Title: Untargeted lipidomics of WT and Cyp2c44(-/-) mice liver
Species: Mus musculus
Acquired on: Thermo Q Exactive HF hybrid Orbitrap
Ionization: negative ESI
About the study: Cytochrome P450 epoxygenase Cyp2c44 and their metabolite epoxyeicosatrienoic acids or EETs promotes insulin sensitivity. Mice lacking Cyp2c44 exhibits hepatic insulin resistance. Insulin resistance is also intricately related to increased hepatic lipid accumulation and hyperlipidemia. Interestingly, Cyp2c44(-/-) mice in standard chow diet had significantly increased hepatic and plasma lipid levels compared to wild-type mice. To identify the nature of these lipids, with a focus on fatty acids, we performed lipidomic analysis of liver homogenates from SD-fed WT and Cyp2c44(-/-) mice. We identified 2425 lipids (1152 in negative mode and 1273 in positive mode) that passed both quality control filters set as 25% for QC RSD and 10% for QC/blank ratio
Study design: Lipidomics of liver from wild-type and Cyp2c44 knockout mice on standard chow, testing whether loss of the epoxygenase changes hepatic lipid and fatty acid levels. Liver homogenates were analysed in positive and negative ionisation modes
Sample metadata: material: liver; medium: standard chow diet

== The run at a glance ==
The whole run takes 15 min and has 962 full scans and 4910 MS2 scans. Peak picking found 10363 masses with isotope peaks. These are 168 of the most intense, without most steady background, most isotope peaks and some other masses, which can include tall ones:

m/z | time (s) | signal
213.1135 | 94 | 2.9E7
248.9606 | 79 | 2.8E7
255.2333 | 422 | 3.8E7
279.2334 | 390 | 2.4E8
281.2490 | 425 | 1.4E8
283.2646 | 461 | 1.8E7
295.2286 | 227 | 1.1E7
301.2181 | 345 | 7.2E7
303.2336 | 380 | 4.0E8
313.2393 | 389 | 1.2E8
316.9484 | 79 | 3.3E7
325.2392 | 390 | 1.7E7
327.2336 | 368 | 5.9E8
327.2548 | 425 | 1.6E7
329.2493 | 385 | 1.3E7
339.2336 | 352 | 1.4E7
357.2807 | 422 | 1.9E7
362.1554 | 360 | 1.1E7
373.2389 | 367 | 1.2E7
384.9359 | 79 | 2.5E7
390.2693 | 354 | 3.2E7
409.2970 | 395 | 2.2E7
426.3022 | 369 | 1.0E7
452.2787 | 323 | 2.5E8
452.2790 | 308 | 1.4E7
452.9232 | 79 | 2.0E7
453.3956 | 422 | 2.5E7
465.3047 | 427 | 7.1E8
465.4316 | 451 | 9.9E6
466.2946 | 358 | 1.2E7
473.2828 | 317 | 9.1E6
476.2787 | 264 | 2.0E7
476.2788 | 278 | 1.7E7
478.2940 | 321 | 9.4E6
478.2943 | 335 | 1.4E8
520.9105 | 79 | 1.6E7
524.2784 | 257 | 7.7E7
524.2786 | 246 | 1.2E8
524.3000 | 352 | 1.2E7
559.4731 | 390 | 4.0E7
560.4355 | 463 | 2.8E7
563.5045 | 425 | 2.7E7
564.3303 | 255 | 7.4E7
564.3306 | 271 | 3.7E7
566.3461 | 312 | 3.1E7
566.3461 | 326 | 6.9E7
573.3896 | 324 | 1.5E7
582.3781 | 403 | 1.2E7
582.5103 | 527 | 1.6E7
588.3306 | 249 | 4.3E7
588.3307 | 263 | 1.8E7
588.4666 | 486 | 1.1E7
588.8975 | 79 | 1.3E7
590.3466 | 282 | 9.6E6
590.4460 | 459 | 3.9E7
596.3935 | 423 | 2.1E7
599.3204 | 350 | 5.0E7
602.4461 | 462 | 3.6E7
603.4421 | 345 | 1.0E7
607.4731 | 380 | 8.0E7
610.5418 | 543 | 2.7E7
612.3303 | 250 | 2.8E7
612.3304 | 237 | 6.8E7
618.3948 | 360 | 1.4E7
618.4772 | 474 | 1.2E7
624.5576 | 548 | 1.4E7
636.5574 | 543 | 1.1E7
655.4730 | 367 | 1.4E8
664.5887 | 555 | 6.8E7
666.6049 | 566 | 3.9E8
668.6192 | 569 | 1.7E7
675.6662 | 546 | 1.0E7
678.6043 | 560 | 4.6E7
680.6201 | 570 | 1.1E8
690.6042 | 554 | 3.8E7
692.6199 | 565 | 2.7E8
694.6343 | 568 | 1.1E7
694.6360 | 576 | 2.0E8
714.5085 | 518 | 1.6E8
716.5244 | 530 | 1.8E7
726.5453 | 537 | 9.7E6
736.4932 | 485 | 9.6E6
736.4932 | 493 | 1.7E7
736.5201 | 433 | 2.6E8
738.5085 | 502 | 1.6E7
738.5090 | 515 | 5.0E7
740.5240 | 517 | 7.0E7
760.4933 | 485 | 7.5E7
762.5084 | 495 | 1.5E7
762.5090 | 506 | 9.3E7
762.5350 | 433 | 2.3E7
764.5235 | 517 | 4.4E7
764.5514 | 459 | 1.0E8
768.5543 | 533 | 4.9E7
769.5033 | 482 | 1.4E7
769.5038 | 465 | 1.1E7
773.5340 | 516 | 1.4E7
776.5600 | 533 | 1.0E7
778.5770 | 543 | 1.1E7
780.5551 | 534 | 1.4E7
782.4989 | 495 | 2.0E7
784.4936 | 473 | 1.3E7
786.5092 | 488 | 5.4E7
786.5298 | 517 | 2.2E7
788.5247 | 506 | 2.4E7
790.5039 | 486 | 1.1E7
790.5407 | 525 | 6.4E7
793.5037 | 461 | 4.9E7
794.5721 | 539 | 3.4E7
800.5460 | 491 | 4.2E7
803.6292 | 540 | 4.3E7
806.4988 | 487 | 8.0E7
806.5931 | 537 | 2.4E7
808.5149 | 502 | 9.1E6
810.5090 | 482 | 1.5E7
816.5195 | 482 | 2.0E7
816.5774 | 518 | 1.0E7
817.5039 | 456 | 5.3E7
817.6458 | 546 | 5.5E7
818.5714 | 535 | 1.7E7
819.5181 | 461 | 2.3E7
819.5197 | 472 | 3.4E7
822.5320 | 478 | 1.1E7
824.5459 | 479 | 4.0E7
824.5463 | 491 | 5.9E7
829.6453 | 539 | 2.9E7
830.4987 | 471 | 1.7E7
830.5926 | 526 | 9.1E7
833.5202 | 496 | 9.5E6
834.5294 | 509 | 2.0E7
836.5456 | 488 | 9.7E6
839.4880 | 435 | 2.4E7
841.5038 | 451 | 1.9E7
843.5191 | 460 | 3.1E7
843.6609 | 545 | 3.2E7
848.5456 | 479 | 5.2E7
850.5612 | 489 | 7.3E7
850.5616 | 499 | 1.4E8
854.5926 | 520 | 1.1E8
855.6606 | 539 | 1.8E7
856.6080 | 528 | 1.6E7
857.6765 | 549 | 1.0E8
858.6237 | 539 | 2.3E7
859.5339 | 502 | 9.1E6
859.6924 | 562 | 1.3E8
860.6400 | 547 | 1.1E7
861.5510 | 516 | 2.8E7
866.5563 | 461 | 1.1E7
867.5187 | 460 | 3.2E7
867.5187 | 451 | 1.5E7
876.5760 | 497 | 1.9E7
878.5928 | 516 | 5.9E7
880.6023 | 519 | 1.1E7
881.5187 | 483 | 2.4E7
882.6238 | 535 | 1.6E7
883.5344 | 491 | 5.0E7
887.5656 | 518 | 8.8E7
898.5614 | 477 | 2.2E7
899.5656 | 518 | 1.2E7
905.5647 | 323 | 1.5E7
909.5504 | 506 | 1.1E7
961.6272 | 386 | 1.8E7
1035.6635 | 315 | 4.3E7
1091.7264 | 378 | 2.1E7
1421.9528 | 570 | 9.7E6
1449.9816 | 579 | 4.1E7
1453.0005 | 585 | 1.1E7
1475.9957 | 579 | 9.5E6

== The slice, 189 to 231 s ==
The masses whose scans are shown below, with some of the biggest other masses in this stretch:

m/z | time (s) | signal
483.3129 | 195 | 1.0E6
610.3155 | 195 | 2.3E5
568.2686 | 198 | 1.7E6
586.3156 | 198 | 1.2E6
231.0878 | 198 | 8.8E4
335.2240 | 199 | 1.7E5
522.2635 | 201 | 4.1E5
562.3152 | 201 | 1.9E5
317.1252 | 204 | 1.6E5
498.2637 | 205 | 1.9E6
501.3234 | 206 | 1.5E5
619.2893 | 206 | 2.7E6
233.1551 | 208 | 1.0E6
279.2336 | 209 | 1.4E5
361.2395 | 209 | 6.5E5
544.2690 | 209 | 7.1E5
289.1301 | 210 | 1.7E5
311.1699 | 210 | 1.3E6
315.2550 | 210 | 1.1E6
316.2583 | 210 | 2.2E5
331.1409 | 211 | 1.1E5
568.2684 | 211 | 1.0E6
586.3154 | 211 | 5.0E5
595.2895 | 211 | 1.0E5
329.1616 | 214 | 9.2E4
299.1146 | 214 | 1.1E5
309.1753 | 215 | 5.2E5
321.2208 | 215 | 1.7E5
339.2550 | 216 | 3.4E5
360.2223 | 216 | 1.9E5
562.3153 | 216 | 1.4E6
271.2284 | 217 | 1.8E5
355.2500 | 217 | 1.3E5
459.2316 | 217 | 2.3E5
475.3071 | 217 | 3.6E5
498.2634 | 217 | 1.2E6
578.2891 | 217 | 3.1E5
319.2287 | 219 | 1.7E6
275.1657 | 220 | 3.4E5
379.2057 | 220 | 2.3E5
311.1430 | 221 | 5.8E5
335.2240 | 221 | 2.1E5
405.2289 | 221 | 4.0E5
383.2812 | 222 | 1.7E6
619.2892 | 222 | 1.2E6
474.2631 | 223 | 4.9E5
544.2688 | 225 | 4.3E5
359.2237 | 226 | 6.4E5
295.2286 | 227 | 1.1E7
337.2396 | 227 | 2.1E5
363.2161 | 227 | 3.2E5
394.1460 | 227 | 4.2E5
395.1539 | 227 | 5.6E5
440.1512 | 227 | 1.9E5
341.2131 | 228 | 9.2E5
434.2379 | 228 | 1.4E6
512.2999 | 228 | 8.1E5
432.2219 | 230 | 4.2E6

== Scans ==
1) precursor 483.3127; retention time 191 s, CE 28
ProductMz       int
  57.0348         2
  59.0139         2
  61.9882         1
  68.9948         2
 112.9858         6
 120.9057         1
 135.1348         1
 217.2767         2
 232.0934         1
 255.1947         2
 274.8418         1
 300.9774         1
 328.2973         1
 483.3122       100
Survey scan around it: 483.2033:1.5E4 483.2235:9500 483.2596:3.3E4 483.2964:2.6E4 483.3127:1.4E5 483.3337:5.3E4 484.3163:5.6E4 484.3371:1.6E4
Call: Ion formula C30H43O5-; adduct and structure open. This scan alone may not settle the call. The spectrum may be mixed.

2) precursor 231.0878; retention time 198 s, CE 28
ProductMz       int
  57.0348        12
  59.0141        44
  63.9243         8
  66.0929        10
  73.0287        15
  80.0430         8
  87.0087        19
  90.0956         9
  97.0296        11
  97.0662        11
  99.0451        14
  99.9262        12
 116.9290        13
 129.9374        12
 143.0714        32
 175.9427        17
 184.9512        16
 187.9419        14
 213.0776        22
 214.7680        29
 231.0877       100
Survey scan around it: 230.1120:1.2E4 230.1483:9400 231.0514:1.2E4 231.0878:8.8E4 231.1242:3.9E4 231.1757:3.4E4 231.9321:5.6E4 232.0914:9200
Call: Ion formula C10H15O6-; adduct and structure open. This scan alone may not settle the call. The spectrum may be mixed.
Peak formulas, by exact mass:
  m/z 57.0348 C3H5O-
  m/z 59.0141 C2H3O2-
  m/z 73.0287 C3H5O2-
  m/z 87.0087 C3H3O3-
  m/z 97.0296 C5H5O2-
  m/z 97.0662 C6H9O-
  m/z 99.0451 C5H7O2-
  m/z 143.0714 C7H11O3- loss of C3H4O3
  m/z 213.0776 C10H13O5- loss of H2O
  m/z 231.0877 C10H15O6- (precursor)

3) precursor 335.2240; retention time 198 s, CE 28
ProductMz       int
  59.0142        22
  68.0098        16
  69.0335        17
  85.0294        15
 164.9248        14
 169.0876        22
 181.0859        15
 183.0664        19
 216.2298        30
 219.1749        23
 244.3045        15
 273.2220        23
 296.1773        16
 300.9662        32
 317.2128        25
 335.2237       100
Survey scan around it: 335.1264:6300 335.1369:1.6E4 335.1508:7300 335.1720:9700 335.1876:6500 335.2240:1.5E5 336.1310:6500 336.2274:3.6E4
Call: Likely formula C20H32O4 ([M-H]-, ion C20H31O4-).

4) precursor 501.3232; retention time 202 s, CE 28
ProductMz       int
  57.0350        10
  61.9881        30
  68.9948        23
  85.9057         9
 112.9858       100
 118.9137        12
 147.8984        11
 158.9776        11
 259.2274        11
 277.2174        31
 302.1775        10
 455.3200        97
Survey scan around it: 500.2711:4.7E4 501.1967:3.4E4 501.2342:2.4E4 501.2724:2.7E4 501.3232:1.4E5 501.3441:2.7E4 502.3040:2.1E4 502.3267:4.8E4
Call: Ion formula probably C30H45O6-. Much of the strong signal is not assigned to this ion. The spectrum may be mixed.

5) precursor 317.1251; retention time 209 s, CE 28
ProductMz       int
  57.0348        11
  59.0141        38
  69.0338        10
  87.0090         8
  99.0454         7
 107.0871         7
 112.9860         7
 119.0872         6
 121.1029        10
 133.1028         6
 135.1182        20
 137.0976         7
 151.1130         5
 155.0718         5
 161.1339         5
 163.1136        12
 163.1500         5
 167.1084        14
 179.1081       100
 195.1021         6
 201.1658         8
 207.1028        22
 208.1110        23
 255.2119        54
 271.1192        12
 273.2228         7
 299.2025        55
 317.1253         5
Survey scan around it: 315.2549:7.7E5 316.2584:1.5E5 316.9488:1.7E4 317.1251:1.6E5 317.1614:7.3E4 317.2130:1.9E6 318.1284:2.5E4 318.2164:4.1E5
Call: Ion formula probably C14H21O8-. This ion alone may not settle the call. The spectrum may be mixed.
Peak formulas, by exact mass:
  m/z 57.0348 C3H5O-
  m/z 59.0141 C2H3O2-
  m/z 69.0338 C4H5O-
  m/z 87.0090 C3H3O3-
  m/z 99.0454 C5H7O2-
  m/z 107.0871 C8H11-
  m/z 119.0872 C9H11-
  m/z 121.1029 C9H13-
  m/z 133.1028 C10H13-
  m/z 135.1182 C10H15-
  m/z 137.0976 C9H13O-
  m/z 151.1130 C10H15O-
  m/z 155.0718 C8H11O3-
  m/z 161.1339 C12H17-
  m/z 163.1136 C11H15O-
  m/z 167.1084 C10H15O2-
  m/z 179.1081 C11H15O2-
  m/z 195.1021 C11H15O3-
  m/z 207.1028 C12H15O3-
  m/z 208.1110 C12H16O3-•
  m/z 271.1192 C13H19O6- loss of CH2O2
  m/z 317.1253 C14H21O8- (precursor)

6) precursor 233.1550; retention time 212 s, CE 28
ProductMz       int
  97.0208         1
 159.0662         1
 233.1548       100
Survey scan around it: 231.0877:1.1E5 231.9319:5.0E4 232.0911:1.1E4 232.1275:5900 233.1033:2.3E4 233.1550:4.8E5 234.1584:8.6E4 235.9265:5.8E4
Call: Ion formula probably C15H21O2-. This scan alone may not settle the call.

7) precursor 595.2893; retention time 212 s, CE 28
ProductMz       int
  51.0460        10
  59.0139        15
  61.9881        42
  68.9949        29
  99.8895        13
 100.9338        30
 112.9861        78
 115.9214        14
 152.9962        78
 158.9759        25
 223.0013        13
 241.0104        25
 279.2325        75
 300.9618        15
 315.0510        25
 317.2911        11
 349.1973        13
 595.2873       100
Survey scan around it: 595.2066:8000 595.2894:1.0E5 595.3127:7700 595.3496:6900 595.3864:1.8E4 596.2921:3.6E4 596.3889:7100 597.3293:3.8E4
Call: Ion formula C27H48O12P-; adduct and structure open.

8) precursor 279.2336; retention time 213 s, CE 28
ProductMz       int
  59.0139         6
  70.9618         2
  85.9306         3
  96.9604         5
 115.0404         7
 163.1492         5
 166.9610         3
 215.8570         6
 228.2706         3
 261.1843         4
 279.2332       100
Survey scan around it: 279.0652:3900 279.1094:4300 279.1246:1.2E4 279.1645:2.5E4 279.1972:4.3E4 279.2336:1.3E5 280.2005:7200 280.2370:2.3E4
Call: Ion formula probably C18H31O2-.

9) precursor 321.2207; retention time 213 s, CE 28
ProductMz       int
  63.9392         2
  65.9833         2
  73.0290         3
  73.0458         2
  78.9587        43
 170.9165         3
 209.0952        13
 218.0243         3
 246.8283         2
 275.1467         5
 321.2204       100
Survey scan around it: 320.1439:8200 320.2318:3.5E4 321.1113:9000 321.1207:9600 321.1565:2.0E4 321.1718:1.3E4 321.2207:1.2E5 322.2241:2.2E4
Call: Likely formula C16H35O4P ([M-H]-, ion C16H34O4P-). Likely class: Organic phosphoric acids and derivatives.
Peak formulas, by exact mass:
  m/z 78.9587 O3P-
  m/z 209.0952 C8H18O4P-
  m/z 321.2204 C16H34O4P- (precursor)
Structure candidates for C16H35O4P [M-H]-, most likely first:
  15% Bis(2-ethylhexyl) phosphate, CCCCC(CC)COP(=O)(O)OCC(CC)CCCC
  6% hexadecyl dihydrogen phosphate, CCCCCCCCCCCCCCCCOP(=O)(O)O
  5% dioctyl hydrogen phosphate, CCCCCCCCOP(=O)(O)OCCCCCCCC
  74% none of these

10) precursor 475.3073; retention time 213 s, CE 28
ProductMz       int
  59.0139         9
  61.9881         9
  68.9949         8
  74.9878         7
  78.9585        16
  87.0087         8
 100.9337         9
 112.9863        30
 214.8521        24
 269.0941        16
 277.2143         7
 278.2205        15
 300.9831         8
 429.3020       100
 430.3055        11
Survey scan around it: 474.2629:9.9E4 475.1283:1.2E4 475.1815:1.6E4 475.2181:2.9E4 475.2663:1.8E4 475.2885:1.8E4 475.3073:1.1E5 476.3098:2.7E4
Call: Ion formula probably C28H43O6-. The spectrum may be mixed.

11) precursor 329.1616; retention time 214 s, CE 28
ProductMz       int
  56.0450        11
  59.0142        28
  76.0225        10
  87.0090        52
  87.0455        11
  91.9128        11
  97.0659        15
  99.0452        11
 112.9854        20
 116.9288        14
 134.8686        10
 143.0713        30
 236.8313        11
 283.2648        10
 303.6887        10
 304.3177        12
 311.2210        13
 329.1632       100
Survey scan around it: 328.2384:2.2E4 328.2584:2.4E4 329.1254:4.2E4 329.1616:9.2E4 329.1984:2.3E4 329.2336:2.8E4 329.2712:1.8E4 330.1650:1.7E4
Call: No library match. Tentative formulas, best first: C16H25O7- 0.52; C17H21N4O3- 0.09. Assuming C16H25O7-: assigned ions: 143.0713 C7H11O3-, 99.0452 C5H7O2-, 97.0659 C6H9O-, 87.0455 C4H7O2-, 87.0090 C3H3O3-, 59.0142 C2H3O2-. The spectrum may be mixed.

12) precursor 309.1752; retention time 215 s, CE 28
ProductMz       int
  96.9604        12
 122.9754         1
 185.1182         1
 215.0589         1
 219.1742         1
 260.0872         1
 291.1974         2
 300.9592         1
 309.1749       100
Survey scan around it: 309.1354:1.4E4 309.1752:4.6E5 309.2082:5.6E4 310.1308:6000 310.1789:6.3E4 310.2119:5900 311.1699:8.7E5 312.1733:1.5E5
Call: [M-H]- of C14H30O5S; probably C12-ae1s (tentative), CCCCCCCCCCCCOCCOS(=O)(=O)O or a near isomer. Likely class: Organic sulfuric acids and derivatives.
Peak formulas, by exact mass:
  m/z 96.9604 HO4S-
  m/z 122.9754 C2H3O4S-
  m/z 185.1182 C10H17O3-
  m/z 309.1749 C14H29O5S- (precursor)

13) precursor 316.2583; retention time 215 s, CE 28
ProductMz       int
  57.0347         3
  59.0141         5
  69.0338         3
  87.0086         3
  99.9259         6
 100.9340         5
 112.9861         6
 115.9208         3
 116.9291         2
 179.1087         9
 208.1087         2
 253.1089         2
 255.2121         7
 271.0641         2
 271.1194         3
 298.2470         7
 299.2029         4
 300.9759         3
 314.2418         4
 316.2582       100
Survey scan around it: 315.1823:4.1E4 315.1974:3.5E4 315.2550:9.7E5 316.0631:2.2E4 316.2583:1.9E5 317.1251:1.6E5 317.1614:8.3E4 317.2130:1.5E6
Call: Ion formula probably C18H35O4-. What was isolated is the M+1 isotope of that ion.

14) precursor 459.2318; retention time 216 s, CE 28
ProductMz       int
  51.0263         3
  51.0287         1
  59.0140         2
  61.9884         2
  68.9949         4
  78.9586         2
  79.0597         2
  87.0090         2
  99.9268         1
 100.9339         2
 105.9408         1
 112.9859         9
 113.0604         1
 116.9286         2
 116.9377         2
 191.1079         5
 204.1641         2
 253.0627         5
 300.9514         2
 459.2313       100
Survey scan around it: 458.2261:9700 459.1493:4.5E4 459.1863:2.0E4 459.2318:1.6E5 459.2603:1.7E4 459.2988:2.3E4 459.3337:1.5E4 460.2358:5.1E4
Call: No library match. Formula: undetermined. Small ions: 87.0090 C3H3O3-, 59.0140 C2H3O2-.

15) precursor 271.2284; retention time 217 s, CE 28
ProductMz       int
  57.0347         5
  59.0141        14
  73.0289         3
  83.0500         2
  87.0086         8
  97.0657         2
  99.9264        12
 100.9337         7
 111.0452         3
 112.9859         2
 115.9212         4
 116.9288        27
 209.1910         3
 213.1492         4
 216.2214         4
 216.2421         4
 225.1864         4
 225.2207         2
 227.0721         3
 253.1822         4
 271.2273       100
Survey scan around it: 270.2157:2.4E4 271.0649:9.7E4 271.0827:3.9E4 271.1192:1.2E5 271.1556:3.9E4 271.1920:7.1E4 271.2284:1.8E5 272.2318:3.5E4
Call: Ion formula C16H31O3-; adduct and structure open. This scan alone may not settle the call. The spectrum may be mixed.

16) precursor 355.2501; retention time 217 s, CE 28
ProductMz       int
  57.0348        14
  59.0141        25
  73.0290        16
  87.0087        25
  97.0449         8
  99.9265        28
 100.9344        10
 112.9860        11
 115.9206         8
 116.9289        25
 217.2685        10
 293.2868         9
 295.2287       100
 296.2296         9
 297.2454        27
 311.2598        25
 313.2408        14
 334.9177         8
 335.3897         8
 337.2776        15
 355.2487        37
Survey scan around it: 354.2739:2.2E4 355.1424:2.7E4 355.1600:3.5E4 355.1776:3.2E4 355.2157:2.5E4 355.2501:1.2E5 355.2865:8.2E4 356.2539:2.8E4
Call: Ion formula C20H35O5-; adduct and structure open. This scan alone may not settle the call. The spectrum may be mixed.
Peak formulas, by exact mass:
  m/z 57.0348 C3H5O-
  m/z 59.0141 C2H3O2-
  m/z 73.0290 C3H5O2-
  m/z 87.0087 C3H3O3-
  m/z 295.2287 C18H31O3- loss of C2H4O2
  m/z 311.2598 C19H35O3- loss of CO2
  m/z 355.2487 C20H35O5- (precursor)

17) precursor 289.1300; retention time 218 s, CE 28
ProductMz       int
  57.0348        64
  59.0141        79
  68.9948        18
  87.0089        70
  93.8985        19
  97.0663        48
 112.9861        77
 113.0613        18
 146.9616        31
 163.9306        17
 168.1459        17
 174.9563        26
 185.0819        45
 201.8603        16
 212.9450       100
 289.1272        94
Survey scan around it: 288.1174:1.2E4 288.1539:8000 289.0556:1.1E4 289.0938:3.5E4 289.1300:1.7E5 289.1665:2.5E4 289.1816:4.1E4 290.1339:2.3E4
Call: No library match. Formula: undetermined. Small ions: 113.0613 C6H9O2-, 97.0663 C6H9O-, 87.0089 C3H3O3-, 59.0141 C2H3O2-, 57.0348 C3H5O-.

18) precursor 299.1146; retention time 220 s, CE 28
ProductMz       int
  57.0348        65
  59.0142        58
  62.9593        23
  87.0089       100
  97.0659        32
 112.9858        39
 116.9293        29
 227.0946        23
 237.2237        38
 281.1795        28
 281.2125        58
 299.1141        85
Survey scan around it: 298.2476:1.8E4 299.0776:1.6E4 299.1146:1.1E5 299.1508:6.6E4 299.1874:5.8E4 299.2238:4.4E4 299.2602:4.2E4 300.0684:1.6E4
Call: Ion formula probably C14H19O7-. This ion alone may not settle the call. The spectrum may be mixed.
Peak formulas, by exact mass:
  m/z 57.0348 C3H5O-
  m/z 59.0142 C2H3O2-
  m/z 87.0089 C3H3O3-
  m/z 97.0659 C6H9O-
  m/z 299.1141 C14H19O7- (precursor)

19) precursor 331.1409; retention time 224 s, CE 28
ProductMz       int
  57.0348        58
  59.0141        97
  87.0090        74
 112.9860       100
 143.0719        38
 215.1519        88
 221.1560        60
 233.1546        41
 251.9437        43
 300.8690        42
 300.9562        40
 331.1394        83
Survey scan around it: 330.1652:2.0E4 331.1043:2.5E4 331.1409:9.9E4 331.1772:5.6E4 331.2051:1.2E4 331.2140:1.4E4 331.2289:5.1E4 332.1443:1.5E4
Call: Ion formula probably C15H23O8-. This scan alone may not settle the call. The spectrum may be mixed.

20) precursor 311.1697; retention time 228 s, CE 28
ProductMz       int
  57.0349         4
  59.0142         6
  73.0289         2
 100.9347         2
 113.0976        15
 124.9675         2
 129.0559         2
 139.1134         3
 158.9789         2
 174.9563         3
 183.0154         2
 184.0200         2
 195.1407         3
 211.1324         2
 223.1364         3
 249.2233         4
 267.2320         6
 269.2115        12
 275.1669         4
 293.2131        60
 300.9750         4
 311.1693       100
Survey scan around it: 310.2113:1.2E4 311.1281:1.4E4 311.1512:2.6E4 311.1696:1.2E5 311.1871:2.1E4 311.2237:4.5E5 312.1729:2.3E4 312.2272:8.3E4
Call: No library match. Formula: undetermined. Small ions: 139.1134 C9H15O-, 113.0976 C7H13O-, 59.0142 C2H3O2-, 57.0349 C3H5O-. The spectrum may be mixed.

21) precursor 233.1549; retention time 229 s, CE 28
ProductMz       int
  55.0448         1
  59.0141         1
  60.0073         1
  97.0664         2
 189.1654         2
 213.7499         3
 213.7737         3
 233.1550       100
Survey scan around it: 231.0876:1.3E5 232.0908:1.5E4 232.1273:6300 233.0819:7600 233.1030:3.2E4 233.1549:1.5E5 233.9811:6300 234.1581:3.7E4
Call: Ion formula probably C15H21O2-.

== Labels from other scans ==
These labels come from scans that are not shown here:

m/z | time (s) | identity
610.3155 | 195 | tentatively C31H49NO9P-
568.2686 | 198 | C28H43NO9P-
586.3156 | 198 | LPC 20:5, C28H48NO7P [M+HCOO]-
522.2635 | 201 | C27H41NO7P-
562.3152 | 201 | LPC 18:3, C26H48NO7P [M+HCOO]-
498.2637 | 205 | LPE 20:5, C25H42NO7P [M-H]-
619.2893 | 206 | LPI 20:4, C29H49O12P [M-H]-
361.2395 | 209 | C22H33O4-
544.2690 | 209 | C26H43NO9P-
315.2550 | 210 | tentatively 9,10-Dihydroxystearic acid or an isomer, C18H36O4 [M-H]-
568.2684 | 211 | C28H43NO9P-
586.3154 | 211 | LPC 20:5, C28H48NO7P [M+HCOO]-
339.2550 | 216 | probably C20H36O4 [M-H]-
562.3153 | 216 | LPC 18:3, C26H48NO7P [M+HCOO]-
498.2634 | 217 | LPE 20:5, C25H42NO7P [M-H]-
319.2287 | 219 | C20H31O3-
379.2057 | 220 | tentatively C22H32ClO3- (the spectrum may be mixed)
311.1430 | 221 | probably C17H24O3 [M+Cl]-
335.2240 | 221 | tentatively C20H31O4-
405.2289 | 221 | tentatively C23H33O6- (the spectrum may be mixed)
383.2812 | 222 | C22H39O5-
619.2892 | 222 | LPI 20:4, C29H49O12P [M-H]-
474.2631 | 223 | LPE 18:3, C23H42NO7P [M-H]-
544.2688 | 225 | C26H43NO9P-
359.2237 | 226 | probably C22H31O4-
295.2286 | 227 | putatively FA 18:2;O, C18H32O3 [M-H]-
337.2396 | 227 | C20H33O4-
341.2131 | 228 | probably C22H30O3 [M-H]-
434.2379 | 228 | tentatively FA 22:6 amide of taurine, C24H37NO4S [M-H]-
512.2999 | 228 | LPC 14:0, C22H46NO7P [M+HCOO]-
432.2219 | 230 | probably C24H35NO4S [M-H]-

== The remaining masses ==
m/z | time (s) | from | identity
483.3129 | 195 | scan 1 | probably C30H43O5- (the spectrum may be mixed)
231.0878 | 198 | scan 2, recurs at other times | probably C10H15O6- (the spectrum may be mixed) (perhaps background, or a peak's tail)
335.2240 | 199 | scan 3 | probably C20H32O4 [M-H]-
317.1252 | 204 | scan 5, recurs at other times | tentatively C14H21O8- (the spectrum may be mixed) (perhaps background, or a peak's tail)
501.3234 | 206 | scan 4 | tentatively C30H45O6- (the spectrum may be mixed)
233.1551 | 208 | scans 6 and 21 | tentatively C15H21O2-
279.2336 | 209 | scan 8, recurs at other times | tentatively C18H31O2- (perhaps background, or a peak's tail)
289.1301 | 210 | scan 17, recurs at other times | not assigned (perhaps background, or a peak's tail)
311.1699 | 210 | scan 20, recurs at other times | not assigned (perhaps background, or a peak's tail)
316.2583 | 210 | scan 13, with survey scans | probably an isotope peak of 315.2550
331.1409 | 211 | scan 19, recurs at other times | tentatively C15H23O8- (the spectrum may be mixed) (perhaps background, or a peak's tail)
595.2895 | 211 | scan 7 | probably C27H48O12P-
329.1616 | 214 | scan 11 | not assigned
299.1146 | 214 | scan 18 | tentatively C14H19O7- (the spectrum may be mixed)
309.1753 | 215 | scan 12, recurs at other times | likely C12-ae1s (tentative) or an isomer, C14H30O5S [M-H]-, usually a lab contaminant (perhaps background, or a peak's tail)
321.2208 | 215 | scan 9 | probably C16H35O4P [M-H]-
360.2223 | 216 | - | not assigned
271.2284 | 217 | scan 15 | probably C16H31O3- (the spectrum may be mixed)
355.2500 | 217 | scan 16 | probably C20H35O5- (the spectrum may be mixed)
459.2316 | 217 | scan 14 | not assigned
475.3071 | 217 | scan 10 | tentatively C28H43O6- (the spectrum may be mixed)
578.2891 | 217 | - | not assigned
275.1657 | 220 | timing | probably [M-H]- of the molecule that gives 311.1430 (C17H24O3)
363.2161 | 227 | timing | probably [M-H+HCOONa]- of the molecule that gives 295.2286 (putatively FA 18:2;O)
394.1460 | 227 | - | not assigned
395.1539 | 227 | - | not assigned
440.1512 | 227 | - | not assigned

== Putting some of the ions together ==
- At 221 s, 2 masses probably come from one molecule, C17H24O3: 311.1430 [M+Cl]- and 275.1657 [M-H]-.
- At 227 s, 2 masses probably come from one molecule, putatively FA 18:2;O (C18H32O3): 295.2286 [M-H]- and 363.2161 [M-H+HCOONa]-.